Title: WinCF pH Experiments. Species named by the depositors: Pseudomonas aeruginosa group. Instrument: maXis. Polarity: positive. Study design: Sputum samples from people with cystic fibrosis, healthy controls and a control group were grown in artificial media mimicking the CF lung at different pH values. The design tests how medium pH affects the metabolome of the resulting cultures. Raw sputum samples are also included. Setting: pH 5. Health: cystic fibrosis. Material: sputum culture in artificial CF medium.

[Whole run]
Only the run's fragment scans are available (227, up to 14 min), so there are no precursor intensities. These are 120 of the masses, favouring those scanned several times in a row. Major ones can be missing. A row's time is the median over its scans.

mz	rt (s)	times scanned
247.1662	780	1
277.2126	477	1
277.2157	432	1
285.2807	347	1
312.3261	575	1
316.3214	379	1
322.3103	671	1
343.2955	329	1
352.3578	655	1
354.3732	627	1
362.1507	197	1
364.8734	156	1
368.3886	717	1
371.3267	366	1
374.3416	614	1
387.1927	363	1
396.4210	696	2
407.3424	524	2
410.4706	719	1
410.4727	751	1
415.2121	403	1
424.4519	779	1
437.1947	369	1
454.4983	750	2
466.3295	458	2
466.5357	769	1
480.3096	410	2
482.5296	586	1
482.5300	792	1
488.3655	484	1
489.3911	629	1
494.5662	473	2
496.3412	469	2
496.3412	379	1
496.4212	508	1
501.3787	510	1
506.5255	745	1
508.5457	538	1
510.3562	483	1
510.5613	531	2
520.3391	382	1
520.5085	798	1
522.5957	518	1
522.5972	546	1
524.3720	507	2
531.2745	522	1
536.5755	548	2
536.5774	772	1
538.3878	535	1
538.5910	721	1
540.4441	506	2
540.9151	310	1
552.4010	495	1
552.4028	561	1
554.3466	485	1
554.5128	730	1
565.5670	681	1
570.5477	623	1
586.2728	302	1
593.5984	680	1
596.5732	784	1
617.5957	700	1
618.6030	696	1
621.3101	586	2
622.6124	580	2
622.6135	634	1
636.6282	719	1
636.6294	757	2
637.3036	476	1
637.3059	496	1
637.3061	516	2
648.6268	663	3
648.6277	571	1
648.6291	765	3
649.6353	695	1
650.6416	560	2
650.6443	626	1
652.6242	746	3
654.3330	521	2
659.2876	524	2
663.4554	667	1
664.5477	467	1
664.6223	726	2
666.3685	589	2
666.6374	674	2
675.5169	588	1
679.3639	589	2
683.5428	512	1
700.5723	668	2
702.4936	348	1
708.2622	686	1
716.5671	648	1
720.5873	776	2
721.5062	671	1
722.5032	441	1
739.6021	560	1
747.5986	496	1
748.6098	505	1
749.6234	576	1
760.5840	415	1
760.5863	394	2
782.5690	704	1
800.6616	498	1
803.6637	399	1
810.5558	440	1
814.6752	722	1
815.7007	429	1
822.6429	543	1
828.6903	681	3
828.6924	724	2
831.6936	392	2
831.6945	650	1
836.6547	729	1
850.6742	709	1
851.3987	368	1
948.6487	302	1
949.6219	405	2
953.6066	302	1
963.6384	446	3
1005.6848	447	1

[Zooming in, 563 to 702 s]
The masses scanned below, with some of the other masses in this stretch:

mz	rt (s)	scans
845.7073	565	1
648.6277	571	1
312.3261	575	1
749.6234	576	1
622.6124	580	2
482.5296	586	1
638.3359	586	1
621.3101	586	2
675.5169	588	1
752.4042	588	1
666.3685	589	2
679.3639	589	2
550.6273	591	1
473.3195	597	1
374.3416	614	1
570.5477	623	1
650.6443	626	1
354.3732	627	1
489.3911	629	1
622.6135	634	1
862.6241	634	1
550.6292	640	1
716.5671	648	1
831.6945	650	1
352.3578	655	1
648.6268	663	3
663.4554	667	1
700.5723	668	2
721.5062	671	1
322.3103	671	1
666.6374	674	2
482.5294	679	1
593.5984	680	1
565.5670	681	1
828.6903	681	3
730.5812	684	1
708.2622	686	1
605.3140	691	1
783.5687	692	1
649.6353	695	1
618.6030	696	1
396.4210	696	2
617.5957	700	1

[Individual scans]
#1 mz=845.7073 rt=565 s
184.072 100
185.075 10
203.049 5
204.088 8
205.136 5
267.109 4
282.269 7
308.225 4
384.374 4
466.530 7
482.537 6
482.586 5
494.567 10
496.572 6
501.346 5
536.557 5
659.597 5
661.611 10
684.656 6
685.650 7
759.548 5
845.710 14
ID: A weak lead: PC O-40:2, C48H94NO7P, [M+NH4]+. Estimated probability 0.58.
Peak assignments: 845.710 precursor; 494.567 C34H72N+; 267.109 C9H20N2O5P+

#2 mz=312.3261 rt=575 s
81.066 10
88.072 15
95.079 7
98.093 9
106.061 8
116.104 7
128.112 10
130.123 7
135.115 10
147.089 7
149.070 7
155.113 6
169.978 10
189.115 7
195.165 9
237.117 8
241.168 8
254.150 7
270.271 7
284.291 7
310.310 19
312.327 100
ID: Ion formula probably C20H42NO+.

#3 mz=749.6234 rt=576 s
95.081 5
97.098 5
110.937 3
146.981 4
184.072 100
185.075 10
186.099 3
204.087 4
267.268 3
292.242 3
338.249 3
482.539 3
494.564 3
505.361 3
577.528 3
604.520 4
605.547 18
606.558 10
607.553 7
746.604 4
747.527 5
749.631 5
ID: A weak lead: PC O-34:0, C42H86NO7P, [M+H]+. The selected precursor is its M+1 isotope peak. Estimated probability 0.63.

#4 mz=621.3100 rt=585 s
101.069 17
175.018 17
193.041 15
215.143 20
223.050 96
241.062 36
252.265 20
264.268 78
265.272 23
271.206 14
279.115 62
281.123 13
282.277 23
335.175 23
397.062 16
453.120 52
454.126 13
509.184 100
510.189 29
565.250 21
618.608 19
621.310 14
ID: C33H51O7P2+; most likely C33H50O7P2 as [M+H]+. No structure assigned. This scan alone may not settle the call. Estimated probability 0.90.
Peak assignments: 621.310 precursor; 565.250 C29H43O7P2+ loss of C4H8; 509.184 C25H35O7P2+; 453.120 C21H27O7P2+; 397.062 C17H19O7P2+; 279.115 C15H20O3P+; 271.206 C19H27O+; 241.062 C11H14O4P+; 223.050 C4H17O6P2+; 215.143 C15H19O+
Chance of each structure for C33H50O7P2 [M+H]+: CC(C)(C)c1ccc(OP2OCC3(CO2)COP(=O)(Oc2ccc(C(C)(C)C)cc2C(C)(C)C)OC3)c(C(C)(C)C)c1: 0.12; none of these: 0.88

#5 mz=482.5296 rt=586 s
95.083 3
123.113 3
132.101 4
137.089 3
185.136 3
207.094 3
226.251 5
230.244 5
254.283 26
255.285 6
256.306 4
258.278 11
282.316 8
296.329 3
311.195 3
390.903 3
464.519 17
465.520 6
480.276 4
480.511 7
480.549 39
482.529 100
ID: Composition C32H68NO+; not identified further. This scan alone may not settle the call.

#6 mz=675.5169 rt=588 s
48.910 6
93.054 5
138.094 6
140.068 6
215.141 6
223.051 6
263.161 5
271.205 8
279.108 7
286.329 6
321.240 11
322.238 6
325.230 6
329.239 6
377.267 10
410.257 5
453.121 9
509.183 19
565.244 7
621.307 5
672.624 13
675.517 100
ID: Ion formula probably C39H72NaO7+. Another ion of the same compound would help confirm this.

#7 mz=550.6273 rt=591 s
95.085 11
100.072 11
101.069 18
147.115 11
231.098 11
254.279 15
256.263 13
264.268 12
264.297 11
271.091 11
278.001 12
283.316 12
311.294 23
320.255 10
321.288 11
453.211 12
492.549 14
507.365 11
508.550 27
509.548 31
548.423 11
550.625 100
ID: Ion formula probably C38H80N+. This scan alone may not settle the call. Much of the strong signal is not assigned to this ion.

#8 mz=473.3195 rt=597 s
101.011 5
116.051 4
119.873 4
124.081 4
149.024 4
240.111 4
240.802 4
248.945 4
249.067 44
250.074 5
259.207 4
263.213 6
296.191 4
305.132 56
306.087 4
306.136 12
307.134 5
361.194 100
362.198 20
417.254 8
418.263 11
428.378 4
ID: C29H46O3P+; most likely C29H45O3P as [M+H]+. No structure assigned. Estimated probability 0.89. Class: Benzene and substituted derivatives.
Peak assignments: 418.263 C25H39O3P+•; 417.254 C25H38O3P+ loss of C4H8; 361.194 C21H30O3P+; 249.067 C13H14O3P+
Chance of each structure for C29H45O3P [M+H]+: CC(C)(C)c1ccc(OP(C)(=O)Oc2ccc(C(C)(C)C)cc2C(C)(C)C)c(C(C)(C)C)c1: 0.25; bis(2,4-ditert-butylphenyl) methyl phosphite, COP(Oc1ccc(C(C)(C)C)cc1C(C)(C)C)Oc1ccc(C(C)(C)C)cc1C(C)(C)C: 0.14; Cc1cc(C(C)(C)C)c(OP(O)Oc2ccc(C(C)(C)C)cc2C(C)(C)C)c(C(C)(C)C)c1: 0.11; none of these: 0.50

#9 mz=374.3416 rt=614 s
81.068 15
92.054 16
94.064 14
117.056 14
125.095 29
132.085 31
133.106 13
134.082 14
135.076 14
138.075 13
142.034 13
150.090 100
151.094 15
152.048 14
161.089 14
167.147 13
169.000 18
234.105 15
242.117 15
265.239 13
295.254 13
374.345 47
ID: Ion formula probably C25H44NO+. Much of the strong signal is not assigned to this ion.

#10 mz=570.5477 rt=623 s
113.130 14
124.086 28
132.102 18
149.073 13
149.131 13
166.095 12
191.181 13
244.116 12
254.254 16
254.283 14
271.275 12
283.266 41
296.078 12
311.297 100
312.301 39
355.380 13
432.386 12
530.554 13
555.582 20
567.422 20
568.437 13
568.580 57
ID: No confident formula. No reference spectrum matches.

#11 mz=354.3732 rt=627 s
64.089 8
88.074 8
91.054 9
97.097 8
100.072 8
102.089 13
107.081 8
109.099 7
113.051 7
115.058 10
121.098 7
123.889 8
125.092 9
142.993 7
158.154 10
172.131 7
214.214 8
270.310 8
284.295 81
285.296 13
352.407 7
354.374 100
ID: C23H48NO+; most likely C23H47NO as [M+H]+. No structure assigned. Estimated probability 0.81. Class: Fatty Acyls.
Peak assignments: 354.374 precursor; 284.295 C18H38NO+ loss of C5H10; 158.154 C9H20NO+

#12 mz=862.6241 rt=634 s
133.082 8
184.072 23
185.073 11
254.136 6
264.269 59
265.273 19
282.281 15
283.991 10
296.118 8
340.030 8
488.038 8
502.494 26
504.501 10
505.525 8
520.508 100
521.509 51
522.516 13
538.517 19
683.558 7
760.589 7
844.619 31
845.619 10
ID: A weak lead: Hex2Cer 34:1;O2, C46H87NO13, [M+H]+. Estimated probability 0.58.
Peak assignments: 844.619 C46H86NO12+ loss of H2O; 760.589 C42H82NO10+; 683.558 C44H75O5+; 538.517 C34H68NO3+; 520.508 C34H66NO2+; 264.269 C18H34N+

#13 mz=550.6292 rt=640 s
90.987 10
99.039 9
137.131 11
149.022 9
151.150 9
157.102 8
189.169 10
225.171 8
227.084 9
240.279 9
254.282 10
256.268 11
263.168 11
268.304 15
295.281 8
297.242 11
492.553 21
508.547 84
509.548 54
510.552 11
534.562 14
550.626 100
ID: Ion formula probably C38H80N+. Much of the strong signal is not assigned to this ion.

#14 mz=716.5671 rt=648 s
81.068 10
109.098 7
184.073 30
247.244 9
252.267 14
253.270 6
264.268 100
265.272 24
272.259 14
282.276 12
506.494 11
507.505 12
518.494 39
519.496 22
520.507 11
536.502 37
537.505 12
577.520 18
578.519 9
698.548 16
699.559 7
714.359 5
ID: Neutral losses: C6H12O6 to 536.502. No confident formula. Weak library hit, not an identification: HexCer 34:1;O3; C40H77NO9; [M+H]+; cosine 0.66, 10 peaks. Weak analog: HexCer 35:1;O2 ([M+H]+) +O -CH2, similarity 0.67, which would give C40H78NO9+.

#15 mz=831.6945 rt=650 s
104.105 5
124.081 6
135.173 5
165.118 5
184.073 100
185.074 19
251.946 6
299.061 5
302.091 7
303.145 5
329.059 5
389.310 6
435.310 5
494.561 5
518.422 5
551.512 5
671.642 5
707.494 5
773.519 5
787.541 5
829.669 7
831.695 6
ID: C47H96N2O7P+; most likely C47H95N2O7P as [M+H]+. No structure assigned. Estimated probability 0.75. Class: Glycerophospholipids.
Peak assignments: 831.695 precursor; 551.512 C34H67N2O3+

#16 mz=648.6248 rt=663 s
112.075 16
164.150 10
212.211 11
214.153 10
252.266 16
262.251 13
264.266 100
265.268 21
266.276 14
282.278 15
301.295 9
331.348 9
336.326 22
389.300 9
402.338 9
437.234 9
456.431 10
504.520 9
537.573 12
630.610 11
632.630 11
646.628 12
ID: Ion formula probably C42H82NO3+. This scan alone may not settle the call. Much of the strong signal is not assigned to this ion.

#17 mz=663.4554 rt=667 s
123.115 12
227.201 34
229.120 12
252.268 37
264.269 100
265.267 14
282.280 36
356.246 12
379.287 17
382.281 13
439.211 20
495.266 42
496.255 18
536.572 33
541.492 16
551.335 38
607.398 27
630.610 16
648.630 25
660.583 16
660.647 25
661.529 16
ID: Composition C42H64O4P+; not identified further. This scan alone may not settle the call. Much of the strong signal is not assigned to this ion.

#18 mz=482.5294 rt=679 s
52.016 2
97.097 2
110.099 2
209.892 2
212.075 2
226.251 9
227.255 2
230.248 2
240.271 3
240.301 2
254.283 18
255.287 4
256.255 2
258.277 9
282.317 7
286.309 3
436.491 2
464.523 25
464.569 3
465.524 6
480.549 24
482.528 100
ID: Ion formula probably C32H68NO+. The call may need more than this one scan.

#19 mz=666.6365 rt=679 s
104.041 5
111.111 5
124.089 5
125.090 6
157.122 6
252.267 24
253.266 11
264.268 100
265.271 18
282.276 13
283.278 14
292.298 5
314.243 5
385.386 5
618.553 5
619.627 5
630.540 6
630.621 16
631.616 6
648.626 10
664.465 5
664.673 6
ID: Probably Cer 42:1;O3, C42H83NO4, as [M+H]+. Estimated probability 0.75.
Peak assignments: 648.626 C42H82NO3+ loss of H2O; 630.621 C42H80NO2+ loss of 2 H2O; 264.268 C18H34N+; 252.267 C17H34N+; 157.122 C9H17O2+

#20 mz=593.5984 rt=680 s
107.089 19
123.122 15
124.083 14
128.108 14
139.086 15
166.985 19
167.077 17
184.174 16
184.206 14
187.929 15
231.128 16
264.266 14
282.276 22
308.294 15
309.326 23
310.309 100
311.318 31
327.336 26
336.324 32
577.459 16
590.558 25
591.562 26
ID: Ion formula probably C38H77N2O2+.

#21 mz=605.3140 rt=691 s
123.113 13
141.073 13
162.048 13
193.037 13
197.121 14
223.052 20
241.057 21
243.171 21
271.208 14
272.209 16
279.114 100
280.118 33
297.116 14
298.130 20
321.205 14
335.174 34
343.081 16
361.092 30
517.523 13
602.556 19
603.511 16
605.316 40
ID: Composition C33H51O6P2+; not identified further. This scan alone may not settle the call.

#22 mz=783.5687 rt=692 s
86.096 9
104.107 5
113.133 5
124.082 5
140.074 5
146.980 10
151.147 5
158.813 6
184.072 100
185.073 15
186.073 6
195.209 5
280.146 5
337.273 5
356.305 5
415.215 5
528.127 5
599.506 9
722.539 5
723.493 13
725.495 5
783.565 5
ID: Ion formula probably C44H81NO8P+. The selected precursor is its M+1 isotope peak. Estimated probability 0.52.

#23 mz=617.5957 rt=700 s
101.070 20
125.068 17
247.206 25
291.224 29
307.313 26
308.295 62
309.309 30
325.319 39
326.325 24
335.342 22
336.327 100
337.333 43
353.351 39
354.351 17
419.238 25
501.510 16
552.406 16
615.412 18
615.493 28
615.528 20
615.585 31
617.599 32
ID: Small ions: 101.070 C4H9N2O+. Tentative formulas, best first: C40H77N2O2+ 0.32. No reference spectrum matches.

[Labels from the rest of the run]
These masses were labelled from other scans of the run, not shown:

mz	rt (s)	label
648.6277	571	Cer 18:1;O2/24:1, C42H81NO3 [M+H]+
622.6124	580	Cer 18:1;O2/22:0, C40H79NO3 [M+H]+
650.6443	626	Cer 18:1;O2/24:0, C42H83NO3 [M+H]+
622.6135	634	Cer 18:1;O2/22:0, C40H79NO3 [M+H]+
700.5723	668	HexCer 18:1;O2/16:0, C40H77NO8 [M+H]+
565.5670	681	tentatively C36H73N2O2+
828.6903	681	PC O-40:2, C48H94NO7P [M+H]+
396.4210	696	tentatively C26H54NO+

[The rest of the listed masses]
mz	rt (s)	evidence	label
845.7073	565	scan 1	tentatively PC O-40:2, C48H94NO7P [M+NH4]+
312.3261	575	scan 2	tentatively C20H42NO+
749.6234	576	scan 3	perhaps an isotope peak of C42H87NO7P+
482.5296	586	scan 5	probably C32H68NO+
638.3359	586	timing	probably [M+NH4]+ of the molecule that gives 621.3101 (C33H50O7P2)
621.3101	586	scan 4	probably C33H50O7P2 [M+H]+
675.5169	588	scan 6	tentatively C39H72NaO7+
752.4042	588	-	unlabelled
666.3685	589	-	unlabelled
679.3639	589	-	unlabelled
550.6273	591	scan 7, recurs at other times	tentatively C38H80N+ (the spectrum may be mixed) (perhaps background, or a peak's tail)
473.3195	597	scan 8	probably C29H45O3P [M+H]+
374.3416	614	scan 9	tentatively C25H44NO+ (the spectrum may be mixed)
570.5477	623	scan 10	unlabelled
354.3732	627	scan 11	probably C23H47NO [M+H]+
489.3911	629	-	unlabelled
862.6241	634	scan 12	tentatively Hex2Cer 34:1;O2, C46H87NO13 [M+H]+
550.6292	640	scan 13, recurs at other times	tentatively C38H80N+ (the spectrum may be mixed) (perhaps background, or a peak's tail)
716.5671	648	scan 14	unlabelled
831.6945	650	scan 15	probably C47H95N2O7P [M+H]+
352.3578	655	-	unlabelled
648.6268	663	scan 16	tentatively C42H82NO3+ (the spectrum may be mixed)
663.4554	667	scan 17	probably C42H64O4P+ (the spectrum may be mixed)
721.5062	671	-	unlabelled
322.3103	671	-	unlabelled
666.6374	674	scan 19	likely Cer 42:1;O3, C42H83NO4 [M+H]+
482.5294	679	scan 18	tentatively C32H68NO+
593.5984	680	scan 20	tentatively C38H77N2O2+
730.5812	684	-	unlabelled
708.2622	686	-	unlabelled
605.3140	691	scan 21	probably C33H51O6P2+
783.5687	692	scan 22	perhaps an isotope peak of C44H81NO8P+
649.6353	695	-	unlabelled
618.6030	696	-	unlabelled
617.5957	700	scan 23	unlabelled

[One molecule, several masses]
- At 586 s, 2 masses probably come from one molecule, C33H50O7P2: 621.3101 [M+H]+ and 638.3359 [M+NH4]+.